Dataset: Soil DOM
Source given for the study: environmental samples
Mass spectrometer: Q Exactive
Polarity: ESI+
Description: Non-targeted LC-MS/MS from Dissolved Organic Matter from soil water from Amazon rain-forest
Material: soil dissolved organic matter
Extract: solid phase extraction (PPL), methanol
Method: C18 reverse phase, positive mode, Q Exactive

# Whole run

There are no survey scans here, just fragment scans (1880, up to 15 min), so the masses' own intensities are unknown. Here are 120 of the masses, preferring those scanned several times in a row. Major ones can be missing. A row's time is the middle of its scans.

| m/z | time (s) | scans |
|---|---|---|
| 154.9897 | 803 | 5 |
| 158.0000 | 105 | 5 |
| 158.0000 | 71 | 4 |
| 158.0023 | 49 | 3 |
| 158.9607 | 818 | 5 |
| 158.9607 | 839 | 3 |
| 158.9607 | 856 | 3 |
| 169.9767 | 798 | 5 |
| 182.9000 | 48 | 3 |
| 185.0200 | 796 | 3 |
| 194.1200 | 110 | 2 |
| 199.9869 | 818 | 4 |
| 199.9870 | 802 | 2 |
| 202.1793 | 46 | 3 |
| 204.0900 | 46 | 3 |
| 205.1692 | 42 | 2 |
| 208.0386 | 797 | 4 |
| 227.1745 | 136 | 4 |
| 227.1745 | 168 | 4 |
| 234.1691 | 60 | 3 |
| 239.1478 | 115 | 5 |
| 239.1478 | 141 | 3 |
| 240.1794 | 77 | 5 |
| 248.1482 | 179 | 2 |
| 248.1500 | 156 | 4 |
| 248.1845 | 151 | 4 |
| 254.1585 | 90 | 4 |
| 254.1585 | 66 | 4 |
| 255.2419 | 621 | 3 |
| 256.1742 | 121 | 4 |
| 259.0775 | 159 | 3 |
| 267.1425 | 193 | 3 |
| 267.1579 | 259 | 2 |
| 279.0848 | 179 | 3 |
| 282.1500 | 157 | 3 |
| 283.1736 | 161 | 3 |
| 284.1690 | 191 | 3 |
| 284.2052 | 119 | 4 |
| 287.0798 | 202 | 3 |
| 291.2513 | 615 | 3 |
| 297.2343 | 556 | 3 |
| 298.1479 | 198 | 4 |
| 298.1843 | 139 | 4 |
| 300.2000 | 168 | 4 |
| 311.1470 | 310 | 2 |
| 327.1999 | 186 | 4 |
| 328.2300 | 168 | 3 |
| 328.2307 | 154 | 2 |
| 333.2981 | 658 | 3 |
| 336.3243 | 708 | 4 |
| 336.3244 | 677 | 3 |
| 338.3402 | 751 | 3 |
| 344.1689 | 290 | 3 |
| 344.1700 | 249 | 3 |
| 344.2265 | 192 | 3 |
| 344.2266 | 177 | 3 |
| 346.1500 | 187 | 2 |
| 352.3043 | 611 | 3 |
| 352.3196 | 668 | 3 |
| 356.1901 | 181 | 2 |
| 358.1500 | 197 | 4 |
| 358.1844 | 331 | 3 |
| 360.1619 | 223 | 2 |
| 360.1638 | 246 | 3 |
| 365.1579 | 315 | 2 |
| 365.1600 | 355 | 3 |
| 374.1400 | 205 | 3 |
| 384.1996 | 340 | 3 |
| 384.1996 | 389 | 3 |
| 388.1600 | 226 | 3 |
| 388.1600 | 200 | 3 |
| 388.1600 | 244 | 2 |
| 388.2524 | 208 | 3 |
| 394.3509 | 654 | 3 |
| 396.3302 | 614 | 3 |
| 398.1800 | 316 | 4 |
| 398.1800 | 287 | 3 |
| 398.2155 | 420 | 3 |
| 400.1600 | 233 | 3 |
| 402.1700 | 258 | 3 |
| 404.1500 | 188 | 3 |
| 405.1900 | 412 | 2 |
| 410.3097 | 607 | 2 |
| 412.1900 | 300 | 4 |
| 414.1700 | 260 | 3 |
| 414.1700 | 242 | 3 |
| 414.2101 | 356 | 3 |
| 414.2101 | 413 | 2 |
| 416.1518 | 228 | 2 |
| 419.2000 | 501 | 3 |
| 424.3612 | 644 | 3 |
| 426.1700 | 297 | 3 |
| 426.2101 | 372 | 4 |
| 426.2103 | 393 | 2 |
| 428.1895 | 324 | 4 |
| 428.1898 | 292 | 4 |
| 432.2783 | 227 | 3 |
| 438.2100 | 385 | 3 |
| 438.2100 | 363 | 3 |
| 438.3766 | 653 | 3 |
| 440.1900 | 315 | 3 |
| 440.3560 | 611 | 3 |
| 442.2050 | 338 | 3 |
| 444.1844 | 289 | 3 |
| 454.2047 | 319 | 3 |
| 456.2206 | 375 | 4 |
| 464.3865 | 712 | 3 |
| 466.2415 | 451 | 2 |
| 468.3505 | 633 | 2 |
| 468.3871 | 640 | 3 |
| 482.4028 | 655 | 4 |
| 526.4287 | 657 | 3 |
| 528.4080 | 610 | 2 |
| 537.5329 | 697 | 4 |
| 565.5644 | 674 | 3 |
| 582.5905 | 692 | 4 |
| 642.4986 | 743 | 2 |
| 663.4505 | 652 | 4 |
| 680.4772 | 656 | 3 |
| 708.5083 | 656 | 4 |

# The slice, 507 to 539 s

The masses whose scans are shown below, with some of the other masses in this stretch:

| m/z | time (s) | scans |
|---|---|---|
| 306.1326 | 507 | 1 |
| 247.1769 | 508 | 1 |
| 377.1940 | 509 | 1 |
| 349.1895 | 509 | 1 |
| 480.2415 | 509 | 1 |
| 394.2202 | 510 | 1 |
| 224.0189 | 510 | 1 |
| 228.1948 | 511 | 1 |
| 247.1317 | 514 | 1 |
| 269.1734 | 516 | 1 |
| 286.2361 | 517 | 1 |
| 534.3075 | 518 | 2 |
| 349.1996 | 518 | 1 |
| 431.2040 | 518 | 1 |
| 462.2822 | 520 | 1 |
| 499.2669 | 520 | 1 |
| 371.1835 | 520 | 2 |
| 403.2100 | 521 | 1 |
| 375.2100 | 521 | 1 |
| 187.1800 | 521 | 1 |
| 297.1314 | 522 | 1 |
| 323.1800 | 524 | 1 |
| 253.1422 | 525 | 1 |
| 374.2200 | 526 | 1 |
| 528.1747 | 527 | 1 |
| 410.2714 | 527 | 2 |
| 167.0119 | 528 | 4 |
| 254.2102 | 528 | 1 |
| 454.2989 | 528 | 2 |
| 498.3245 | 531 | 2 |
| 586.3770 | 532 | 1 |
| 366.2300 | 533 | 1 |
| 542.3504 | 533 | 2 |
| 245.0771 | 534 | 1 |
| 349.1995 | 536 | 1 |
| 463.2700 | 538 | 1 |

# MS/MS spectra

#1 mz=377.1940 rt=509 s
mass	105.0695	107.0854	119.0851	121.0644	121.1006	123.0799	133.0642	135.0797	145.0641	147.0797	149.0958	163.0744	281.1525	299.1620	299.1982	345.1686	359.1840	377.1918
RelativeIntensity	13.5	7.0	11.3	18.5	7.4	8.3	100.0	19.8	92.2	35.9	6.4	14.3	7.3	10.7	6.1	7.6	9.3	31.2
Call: Ion formula C21H29O6+; adduct and structure open.
Fragment ions:
- 105.0695: C8H9+
- 107.0854: C8H11+
- 119.0851: C9H11+
- 121.0644: C8H9O+
- 121.1006: C9H13+
- 123.0799: C8H11O+
- 133.0642: C9H9O+
- 135.0797: C9H11O+
- 145.0641: C10H9O+
- 147.0797: C10H11O+
- 149.0958: C10H13O+
- 163.0744: C10H11O2+
- 281.1525: C19H21O2+
- 299.1620: C19H23O3+ (loss of C2H6O3)
- 299.1982: C20H27O2+ (loss of CH2O4)
- 345.1686: C20H25O5+ (loss of CH4O)
- 359.1840: C21H27O5+ (loss of H2O)
- 377.1918: C21H29O6+ precursor

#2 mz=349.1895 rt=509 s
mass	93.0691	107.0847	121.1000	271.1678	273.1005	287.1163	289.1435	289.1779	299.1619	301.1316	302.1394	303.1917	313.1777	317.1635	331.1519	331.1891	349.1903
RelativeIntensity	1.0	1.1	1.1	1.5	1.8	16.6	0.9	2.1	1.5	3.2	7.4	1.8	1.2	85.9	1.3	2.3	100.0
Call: C22H25N2O2+; most likely C22H24N2O2 as [M+H]+. No structure assigned.
Fragment ions:
- 287.1163: C19H15N2O+
- 317.1635: C21H21N2O+ (loss of CH4O)
- 349.1903: C22H25N2O2+ precursor

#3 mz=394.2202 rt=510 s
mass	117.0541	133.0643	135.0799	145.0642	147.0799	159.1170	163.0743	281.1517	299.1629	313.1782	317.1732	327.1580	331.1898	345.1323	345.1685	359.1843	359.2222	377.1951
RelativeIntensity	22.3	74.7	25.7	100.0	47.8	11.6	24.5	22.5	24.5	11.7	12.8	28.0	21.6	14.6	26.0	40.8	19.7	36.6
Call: C21H32NO6+; most likely C21H28O6 as [M+NH4]+. No structure assigned.
Fragment ions:
- 117.0541: C5H9O3+
- 133.0643: C9H9O+
- 135.0799: C9H11O+
- 145.0642: C10H9O+
- 147.0799: C10H11O+
- 159.1170: C12H15+
- 163.0743: C10H11O2+
- 281.1517: C19H21O2+
- 299.1629: C19H23O3+
- 313.1782: C20H25O3+
- 317.1732: C19H25O4+ (loss of C2H7NO2)
- 327.1580: C20H23O4+
- 331.1898: C20H27O4+ (loss of CH5NO2)
- 345.1685: C20H25O5+
- 359.1843: C21H27O5+ (loss of H2O + NH3)
- 377.1951: C21H29O6+ (loss of NH3)

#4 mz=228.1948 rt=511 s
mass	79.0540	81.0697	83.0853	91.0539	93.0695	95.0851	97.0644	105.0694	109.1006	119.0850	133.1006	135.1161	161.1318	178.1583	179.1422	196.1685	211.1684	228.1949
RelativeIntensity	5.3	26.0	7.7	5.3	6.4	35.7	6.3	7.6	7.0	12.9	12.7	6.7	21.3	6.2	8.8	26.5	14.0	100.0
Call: C13H26NO2+; most likely C13H25NO2 as [M+H]+. No structure assigned.
Fragment ions:
- 79.0540: C6H7+
- 81.0697: C6H9+
- 83.0853: C6H11+
- 91.0539: C7H7+
- 93.0695: C7H9+
- 95.0851: C7H11+
- 97.0644: C6H9O+
- 105.0694: C8H9+
- 109.1006: C8H13+
- 119.0850: C9H11+
- 133.1006: C10H13+
- 135.1161: C10H15+
- 161.1318: C12H17+
- 178.1583: C12H20N+
- 179.1422: C12H19O+
- 196.1685: C12H22NO+ (loss of CH4O)
- 211.1684: C13H23O2+ (loss of NH3)
- 228.1949: C13H26NO2+ precursor

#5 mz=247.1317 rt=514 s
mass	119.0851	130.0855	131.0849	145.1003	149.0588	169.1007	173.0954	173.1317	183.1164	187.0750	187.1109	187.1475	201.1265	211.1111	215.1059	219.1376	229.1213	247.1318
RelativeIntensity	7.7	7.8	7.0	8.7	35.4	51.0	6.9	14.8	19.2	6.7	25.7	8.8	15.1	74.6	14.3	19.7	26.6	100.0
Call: Ion formula C15H19O3+; adduct and structure open.
Fragment ions:
- 119.0851: C9H11+
- 131.0849: C10H11+
- 145.1003: C11H13+
- 149.0588: C9H9O2+ (loss of C6H10O)
- 169.1007: C13H13+ (loss of C2H6O3)
- 173.0954: C12H13O+ (loss of C3H6O2)
- 173.1317: C13H17+ (loss of C2H2O3)
- 183.1164: C14H15+ (loss of CH2O2 + H2O)
- 187.0750: C12H11O2+ (loss of C3H8O)
- 187.1109: C13H15O+ (loss of C2H4O2)
- 201.1265: C14H17O+ (loss of CH2O2)
- 211.1111: C15H15O+ (loss of 2 H2O)
- 215.1059: C14H15O2+ (loss of CH4O)
- 219.1376: C14H19O2+ (loss of CO)
- 229.1213: C15H17O2+ (loss of H2O)
- 247.1318: C15H19O3+ precursor

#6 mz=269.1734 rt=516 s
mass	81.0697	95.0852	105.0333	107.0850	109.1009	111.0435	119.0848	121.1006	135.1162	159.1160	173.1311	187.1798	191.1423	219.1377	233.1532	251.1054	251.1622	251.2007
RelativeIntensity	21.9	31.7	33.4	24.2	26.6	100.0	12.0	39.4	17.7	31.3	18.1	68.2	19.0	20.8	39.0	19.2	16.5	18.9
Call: Ion formula C15H25O4+; adduct and structure open.
Fragment ions:
- 81.0697: C6H9+
- 95.0852: C7H11+
- 105.0333: C7H5O+
- 107.0850: C8H11+
- 109.1009: C8H13+
- 111.0435: C6H7O2+
- 119.0848: C9H11+
- 121.1006: C9H13+
- 135.1162: C10H15+
- 159.1160: C12H15+
- 173.1311: C13H17+
- 191.1423: C13H19O+ (loss of C2H6O3)
- 219.1377: C14H19O2+
- 233.1532: C15H21O2+ (loss of 2 H2O)
- 251.1622: C15H23O3+ (loss of H2O)

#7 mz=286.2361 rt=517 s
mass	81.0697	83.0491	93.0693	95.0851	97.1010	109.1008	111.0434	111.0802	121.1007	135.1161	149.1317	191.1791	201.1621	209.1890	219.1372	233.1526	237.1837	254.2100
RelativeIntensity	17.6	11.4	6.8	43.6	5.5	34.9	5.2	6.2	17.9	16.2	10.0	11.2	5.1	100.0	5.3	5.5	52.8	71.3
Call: Ion formula C16H32NO3+; adduct and structure open.
Fragment ions:
- 81.0697: C6H9+
- 83.0491: C5H7O+
- 93.0693: C7H9+
- 95.0851: C7H11+
- 97.1010: C7H13+
- 109.1008: C8H13+
- 111.0434: C6H7O2+
- 111.0802: C7H11O+
- 121.1007: C9H13+
- 135.1161: C10H15+
- 149.1317: C11H17+
- 191.1791: C14H23+
- 201.1621: C15H21+
- 209.1890: C14H25O+ (loss of C2H7NO2)
- 237.1837: C15H25O2+
- 254.2100: C15H28NO2+ (loss of CH4O)

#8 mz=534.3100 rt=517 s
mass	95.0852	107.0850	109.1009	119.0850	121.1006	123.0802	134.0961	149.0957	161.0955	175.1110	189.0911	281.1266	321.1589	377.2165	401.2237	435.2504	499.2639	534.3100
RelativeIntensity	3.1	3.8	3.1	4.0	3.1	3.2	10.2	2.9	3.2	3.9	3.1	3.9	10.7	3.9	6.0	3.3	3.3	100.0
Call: Small ions: 149.0957 C10H13O+, 134.0961 C9H12N+, 123.0802 C8H11O+, 121.1006 C9H13+, 119.0850 C9H11+, 109.1009 C8H13+, 107.0850 C8H11+, 95.0852 C7H11+.

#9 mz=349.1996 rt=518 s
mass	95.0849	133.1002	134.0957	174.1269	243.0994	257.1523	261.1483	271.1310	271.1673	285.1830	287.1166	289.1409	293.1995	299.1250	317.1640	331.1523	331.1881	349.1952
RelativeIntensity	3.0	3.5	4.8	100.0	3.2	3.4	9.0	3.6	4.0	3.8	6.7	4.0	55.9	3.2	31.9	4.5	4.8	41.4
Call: Best ion formula, uncertain: C20H29O5+. This scan alone may not settle the call. Some main peaks are unassigned, so the spectrum may be mixed.

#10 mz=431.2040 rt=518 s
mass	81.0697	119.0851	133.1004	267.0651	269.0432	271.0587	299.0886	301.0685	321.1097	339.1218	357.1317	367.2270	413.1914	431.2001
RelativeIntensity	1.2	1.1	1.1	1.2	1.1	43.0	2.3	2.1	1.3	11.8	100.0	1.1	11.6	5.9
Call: C24H31O7+; most likely C24H30O7 as [M+H]+. No structure assigned. Likely class: Benzopyrans.
Fragment ions:
- 271.0587: C15H11O5+
- 357.1317: C20H21O6+ (loss of C4H10O)
- 431.2001: C24H31O7+ precursor

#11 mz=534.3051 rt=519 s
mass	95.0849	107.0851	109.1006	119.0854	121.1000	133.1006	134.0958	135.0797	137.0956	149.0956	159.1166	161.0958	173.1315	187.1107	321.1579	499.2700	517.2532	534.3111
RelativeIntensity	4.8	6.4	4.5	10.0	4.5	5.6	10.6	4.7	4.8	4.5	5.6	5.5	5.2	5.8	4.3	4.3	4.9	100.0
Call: Small ions: 173.1315 C13H17+, 159.1166 C12H15+, 149.0956 C10H13O+, 137.0956 C9H13O+, 135.0797 C9H11O+, 134.0958 C9H12N+, 133.1006 C10H13+, 119.0854 C9H11+, 109.1006 C8H13+, 107.0851 C8H11+, 95.0849 C7H11+.

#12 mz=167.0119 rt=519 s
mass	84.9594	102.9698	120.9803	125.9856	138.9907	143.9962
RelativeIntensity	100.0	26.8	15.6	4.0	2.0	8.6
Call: Reads as inorganic or metal-containing ion.

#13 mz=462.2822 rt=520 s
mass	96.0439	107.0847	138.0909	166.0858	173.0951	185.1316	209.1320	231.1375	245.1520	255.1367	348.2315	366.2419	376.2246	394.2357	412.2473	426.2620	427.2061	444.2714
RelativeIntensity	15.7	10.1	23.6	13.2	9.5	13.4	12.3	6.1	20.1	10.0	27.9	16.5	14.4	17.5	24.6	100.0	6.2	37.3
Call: Ion formula C26H40NO6+; adduct and structure open.
Fragment ions:
- 96.0439: C5H6NO+
- 107.0847: C8H11+
- 138.0909: C8H12NO+
- 166.0858: C9H12NO2+
- 173.0951: C12H13O+
- 185.1316: C14H17+
- 209.1320: C16H17+
- 231.1375: C15H19O2+
- 245.1520: C16H21O2+
- 255.1367: C17H19O2+
- 348.2315: C24H30NO+
- 366.2419: C24H32NO2+
- 376.2246: C25H30NO2+
- 394.2357: C25H32NO3+
- 412.2473: C25H34NO4+
- 426.2620: C26H36NO4+ (loss of 2 H2O)
- 444.2714: C26H38NO5+ (loss of H2O)

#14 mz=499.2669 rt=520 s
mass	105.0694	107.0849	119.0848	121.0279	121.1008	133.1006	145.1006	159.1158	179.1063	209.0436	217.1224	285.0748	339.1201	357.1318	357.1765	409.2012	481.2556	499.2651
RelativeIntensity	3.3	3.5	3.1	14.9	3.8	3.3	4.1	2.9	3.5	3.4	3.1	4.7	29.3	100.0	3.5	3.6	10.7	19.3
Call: Ion formula C29H39O7+; adduct and structure open.
Fragment ions:
- 121.0279: C7H5O2+
- 145.1006: C11H13+
- 285.0748: C16H13O5+
- 339.1201: C20H19O5+
- 357.1318: C20H21O6+
- 481.2556: C29H37O6+ (loss of H2O)
- 499.2651: C29H39O7+ precursor

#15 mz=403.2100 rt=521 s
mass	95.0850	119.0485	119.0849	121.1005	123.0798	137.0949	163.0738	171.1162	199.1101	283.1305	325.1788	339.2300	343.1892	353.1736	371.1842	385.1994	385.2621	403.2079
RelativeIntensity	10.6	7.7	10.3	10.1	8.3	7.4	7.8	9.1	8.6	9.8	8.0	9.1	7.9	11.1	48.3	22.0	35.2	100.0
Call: Ion formula C23H31O6+; adduct and structure open.
Fragment ions:
- 95.0850: C7H11+
- 119.0485: C8H7O+
- 119.0849: C9H11+
- 121.1005: C9H13+
- 123.0798: C8H11O+
- 137.0949: C9H13O+
- 163.0738: C10H11O2+
- 171.1162: C13H15+
- 199.1101: C14H15O+
- 325.1788: C21H25O3+ (loss of C2H6O3)
- 343.1892: C21H27O4+ (loss of C2H4O2)
- 353.1736: C22H25O4+
- 371.1842: C22H27O5+ (loss of CH4O)
- 385.1994: C23H29O5+ (loss of H2O)
- 403.2079: C23H31O6+ precursor

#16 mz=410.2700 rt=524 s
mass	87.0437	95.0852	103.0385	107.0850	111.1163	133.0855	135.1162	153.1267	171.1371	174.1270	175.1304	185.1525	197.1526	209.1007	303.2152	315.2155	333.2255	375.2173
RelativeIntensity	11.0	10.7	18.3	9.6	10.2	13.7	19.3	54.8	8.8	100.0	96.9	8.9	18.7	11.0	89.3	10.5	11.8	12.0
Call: Small ions: 174.1270 C12H16N+, 171.1371 C10H19O2+, 153.1267 C10H17O+, 135.1162 C10H15+, 133.0855 C6H13O3+, 111.1163 C8H15+, 107.0850 C8H11+, 103.0385 C4H7O3+, 95.0852 C7H11+, 87.0437 C4H7O2+.

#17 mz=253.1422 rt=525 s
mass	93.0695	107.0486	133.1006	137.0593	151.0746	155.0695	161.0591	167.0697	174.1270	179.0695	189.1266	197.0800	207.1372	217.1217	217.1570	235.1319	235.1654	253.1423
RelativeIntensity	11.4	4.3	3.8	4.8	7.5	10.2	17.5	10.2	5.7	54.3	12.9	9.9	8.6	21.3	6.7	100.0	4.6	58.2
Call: C14H21O4+; most likely C14H20O4 as [M+H]+. No structure assigned.
Fragment ions:
- 93.0695: C7H9+
- 107.0486: C7H7O+
- 137.0593: C8H9O2+
- 151.0746: C9H11O2+
- 155.0695: C8H11O3+ (loss of C6H10O)
- 167.0697: C9H11O3+ (loss of C5H10O)
- 179.0695: C10H11O3+ (loss of C4H10O)
- 189.1266: C13H17O+ (loss of CH2O2 + H2O)
- 197.0800: C10H13O4+ (loss of C4H8)
- 207.1372: C13H19O2+ (loss of CH2O2)
- 217.1217: C14H17O2+ (loss of 2 H2O)
- 235.1319: C14H19O3+ (loss of H2O)
- 253.1423: C14H21O4+ precursor

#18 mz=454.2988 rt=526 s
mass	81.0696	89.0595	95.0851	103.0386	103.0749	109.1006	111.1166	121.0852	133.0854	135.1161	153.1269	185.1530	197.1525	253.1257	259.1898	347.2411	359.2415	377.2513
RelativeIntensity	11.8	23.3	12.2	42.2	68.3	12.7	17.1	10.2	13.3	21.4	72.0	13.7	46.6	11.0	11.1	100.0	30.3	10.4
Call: C21H44NO9+; most likely C21H40O9 as [M+NH4]+. No structure assigned.
Fragment ions:
- 81.0696: C6H9+
- 89.0595: C4H9O2+
- 95.0851: C7H11+
- 103.0386: C4H7O3+
- 103.0749: C5H11O2+
- 109.1006: C8H13+
- 111.1166: C8H15+
- 121.0852: C5H13O3+
- 133.0854: C6H13O3+
- 135.1161: C10H15+
- 153.1269: C10H17O+
- 185.1530: C11H21O2+
- 197.1525: C12H21O2+
- 259.1898: C14H27O4+
- 347.2411: C18H35O6+
- 359.2415: C19H35O6+
- 377.2513: C19H37O7+ (loss of C2H7NO2)

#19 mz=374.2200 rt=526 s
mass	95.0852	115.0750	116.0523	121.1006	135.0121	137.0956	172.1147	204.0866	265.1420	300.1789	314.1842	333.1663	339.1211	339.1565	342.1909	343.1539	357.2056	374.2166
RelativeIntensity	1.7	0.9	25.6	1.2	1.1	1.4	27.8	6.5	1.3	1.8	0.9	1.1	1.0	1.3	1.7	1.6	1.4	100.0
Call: Small ions: 137.0956 C9H13O+, 95.0852 C7H11+.

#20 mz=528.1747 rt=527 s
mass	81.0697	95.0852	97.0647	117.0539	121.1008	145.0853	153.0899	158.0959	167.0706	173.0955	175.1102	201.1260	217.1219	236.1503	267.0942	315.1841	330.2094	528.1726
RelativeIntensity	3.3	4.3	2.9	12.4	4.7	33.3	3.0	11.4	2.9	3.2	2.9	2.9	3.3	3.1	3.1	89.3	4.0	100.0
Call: Small ions: 158.0959 C11H12N+, 145.0853 C7H13O3+, 121.1008 C9H13+, 117.0539 C5H9O3+.

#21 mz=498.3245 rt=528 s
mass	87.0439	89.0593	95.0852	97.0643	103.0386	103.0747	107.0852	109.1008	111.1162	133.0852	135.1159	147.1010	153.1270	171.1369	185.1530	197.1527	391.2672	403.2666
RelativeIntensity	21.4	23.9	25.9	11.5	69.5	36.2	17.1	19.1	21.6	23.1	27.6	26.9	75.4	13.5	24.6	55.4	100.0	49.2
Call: C23H48NO10+; most likely C23H44O10 as [M+NH4]+. No structure assigned.
Fragment ions:
- 87.0439: C4H7O2+
- 89.0593: C4H9O2+
- 95.0852: C7H11+
- 97.0643: C6H9O+
- 103.0386: C4H7O3+
- 103.0747: C5H11O2+
- 107.0852: C8H11+
- 109.1008: C8H13+
- 111.1162: C8H15+
- 133.0852: C6H13O3+
- 135.1159: C10H15+
- 147.1010: C7H15O3+
- 153.1270: C10H17O+
- 171.1369: C10H19O2+
- 185.1530: C11H21O2+
- 197.1527: C12H21O2+
- 391.2672: C20H39O7+
- 403.2666: C21H39O7+

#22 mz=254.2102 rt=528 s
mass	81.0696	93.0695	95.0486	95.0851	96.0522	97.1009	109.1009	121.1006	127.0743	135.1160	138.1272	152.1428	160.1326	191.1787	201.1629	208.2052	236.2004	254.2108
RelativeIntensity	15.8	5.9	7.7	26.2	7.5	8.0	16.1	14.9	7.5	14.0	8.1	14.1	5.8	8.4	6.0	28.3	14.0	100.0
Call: Ion formula C15H28NO2+; adduct and structure open.
Fragment ions:
- 81.0696: C6H9+
- 93.0695: C7H9+
- 95.0486: C6H7O+
- 95.0851: C7H11+
- 97.1009: C7H13+
- 109.1009: C8H13+
- 121.1006: C9H13+
- 127.0743: C7H11O2+
- 135.1160: C10H15+
- 138.1272: C9H16N+
- 152.1428: C10H18N+
- 160.1326: C8H18NO2+ (loss of C7H10)
- 191.1787: C14H23+ (loss of CH5NO2)
- 201.1629: C15H21+ (loss of 2 H2O + NH3)
- 208.2052: C14H26N+ (loss of CH2O2)
- 236.2004: C15H26NO+ (loss of H2O)
- 254.2108: C15H28NO2+ precursor

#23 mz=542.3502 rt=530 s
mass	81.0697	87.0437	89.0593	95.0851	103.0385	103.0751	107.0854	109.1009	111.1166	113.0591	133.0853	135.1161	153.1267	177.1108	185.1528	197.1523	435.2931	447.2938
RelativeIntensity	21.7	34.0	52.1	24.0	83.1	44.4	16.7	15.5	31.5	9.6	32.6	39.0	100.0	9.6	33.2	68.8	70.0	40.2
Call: C25H52NO11+; most likely C25H48O11 as [M+NH4]+. No structure assigned.
Fragment ions:
- 81.0697: C6H9+
- 87.0437: C4H7O2+
- 89.0593: C4H9O2+
- 95.0851: C7H11+
- 103.0385: C4H7O3+
- 103.0751: C5H11O2+
- 107.0854: C8H11+
- 109.1009: C8H13+
- 111.1166: C8H15+
- 113.0591: C6H9O2+
- 133.0853: C6H13O3+
- 135.1161: C10H15+
- 153.1267: C10H17O+
- 177.1108: C8H17O4+
- 185.1528: C11H21O2+
- 197.1523: C12H21O2+
- 435.2931: C22H43O8+
- 447.2938: C23H43O8+

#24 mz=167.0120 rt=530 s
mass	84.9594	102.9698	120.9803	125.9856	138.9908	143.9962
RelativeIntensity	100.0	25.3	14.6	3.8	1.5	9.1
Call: Reads as inorganic or metal-containing ion.

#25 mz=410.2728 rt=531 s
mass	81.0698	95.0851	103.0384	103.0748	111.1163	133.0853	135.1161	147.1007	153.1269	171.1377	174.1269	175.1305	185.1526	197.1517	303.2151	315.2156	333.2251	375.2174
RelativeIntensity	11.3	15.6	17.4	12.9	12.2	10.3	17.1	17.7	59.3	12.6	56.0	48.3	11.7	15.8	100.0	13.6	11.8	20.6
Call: Tentative formulas, best first: C19H40NO8+, score 0.51. If right, neutral C19H36O8, [M+NH4]+. Under C19H40NO8+: peaks explained: 333.2251 C17H33O6+, 315.2156 C17H31O5+, 303.2151 C16H31O5+, 185.1526 C11H21O2+, 174.1269 C12H16N+, 171.1377 C10H19O2+, 153.1269 C10H17O+, 147.1007 C7H15O3+, 135.1161 C10H15+, 133.0853 C6H13O3+, 111.1163 C8H15+, 103.0748 C5H11O2+, 103.0384 C4H7O3+, 95.0851 C7H11+, 81.0698 C6H9+.

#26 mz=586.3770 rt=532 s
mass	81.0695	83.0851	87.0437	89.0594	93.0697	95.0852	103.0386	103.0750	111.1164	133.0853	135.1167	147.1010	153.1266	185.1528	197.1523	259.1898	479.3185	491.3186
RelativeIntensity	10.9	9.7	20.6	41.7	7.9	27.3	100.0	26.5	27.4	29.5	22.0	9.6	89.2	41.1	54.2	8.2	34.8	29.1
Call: C27H56NO12+; most likely C27H52O12 as [M+NH4]+. No structure assigned.
Fragment ions:
- 81.0695: C6H9+
- 83.0851: C6H11+
- 87.0437: C4H7O2+
- 89.0594: C4H9O2+
- 93.0697: C7H9+
- 95.0852: C7H11+
- 103.0386: C4H7O3+
- 103.0750: C5H11O2+
- 111.1164: C8H15+
- 133.0853: C6H13O3+
- 135.1167: C10H15+
- 147.1010: C7H15O3+
- 153.1266: C10H17O+
- 185.1528: C11H21O2+
- 197.1523: C12H21O2+
- 259.1898: C14H27O4+
- 479.3185: C24H47O9+
- 491.3186: C25H47O9+

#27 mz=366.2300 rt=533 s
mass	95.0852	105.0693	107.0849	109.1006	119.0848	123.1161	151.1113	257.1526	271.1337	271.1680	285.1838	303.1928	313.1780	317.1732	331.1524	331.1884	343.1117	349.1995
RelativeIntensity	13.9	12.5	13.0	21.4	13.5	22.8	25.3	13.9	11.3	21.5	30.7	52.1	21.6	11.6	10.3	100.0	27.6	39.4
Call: Small ions: 151.1113 C10H15O+, 123.1161 C9H15+, 119.0848 C9H11+, 109.1006 C8H13+, 107.0849 C8H11+, 105.0693 C8H9+, 95.0852 C7H11+.

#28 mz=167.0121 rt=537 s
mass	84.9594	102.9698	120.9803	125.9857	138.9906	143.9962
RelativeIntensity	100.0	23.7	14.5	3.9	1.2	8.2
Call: Reads as inorganic or metal-containing ion.

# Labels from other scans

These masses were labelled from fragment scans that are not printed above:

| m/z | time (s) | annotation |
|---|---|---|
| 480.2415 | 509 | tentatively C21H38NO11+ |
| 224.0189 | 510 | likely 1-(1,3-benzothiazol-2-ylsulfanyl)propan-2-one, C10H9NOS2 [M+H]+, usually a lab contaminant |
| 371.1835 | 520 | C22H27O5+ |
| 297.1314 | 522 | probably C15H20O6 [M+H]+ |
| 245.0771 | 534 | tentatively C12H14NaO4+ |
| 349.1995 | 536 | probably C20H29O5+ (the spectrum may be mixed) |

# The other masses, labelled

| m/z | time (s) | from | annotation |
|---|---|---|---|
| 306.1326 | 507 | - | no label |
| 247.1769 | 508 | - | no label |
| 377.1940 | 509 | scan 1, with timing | probably [M+H]+ of the molecule that gives 394.2202 (C21H28O6) |
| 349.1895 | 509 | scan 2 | probably C22H24N2O2 [M+H]+ |
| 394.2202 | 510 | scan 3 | probably C21H28O6 [M+NH4]+ |
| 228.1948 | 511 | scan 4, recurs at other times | probably C13H25NO2 [M+H]+ (perhaps background, or a peak's tail) |
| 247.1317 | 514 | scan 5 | C15H19O3+ |
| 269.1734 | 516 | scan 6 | C15H25O4+ |
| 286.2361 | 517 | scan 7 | C16H32NO3+ |
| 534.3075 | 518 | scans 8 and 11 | no label |
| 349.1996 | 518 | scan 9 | tentatively C20H29O5+ (the spectrum may be mixed) |
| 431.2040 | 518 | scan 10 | probably C24H30O7 [M+H]+ |
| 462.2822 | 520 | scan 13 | C26H40NO6+ |
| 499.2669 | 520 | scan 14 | C29H39O7+ |
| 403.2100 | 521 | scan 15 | C23H31O6+ |
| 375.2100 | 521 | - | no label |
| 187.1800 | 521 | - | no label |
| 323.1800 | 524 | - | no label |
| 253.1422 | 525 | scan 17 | probably C14H20O4 [M+H]+ |
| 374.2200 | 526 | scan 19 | no label |
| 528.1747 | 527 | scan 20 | no label |
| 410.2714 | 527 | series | probably a PEG-type polymer or detergent, one of a series with steps of C2H4O |
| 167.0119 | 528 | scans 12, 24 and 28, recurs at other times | probably an inorganic or metal-containing ion (perhaps background, or a peak's tail) |
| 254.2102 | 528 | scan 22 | C15H28NO2+ |
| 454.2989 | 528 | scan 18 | probably C21H40O9 [M+NH4]+, in a PEG-type series, so probably a contaminant |
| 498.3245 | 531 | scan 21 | probably C23H44O10 [M+NH4]+, in a PEG-type series, so probably a contaminant |
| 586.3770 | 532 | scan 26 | probably C27H52O12 [M+NH4]+, in a PEG-type series, so probably a contaminant |
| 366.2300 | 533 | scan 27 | no label |
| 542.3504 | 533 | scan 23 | probably C25H48O11 [M+NH4]+, in a PEG-type series, so probably a contaminant |
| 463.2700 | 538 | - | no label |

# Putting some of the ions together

- At 510 s, 2 masses probably come from one molecule, C21H28O6: 394.2202 [M+NH4]+ and 377.1940 [M+H]+.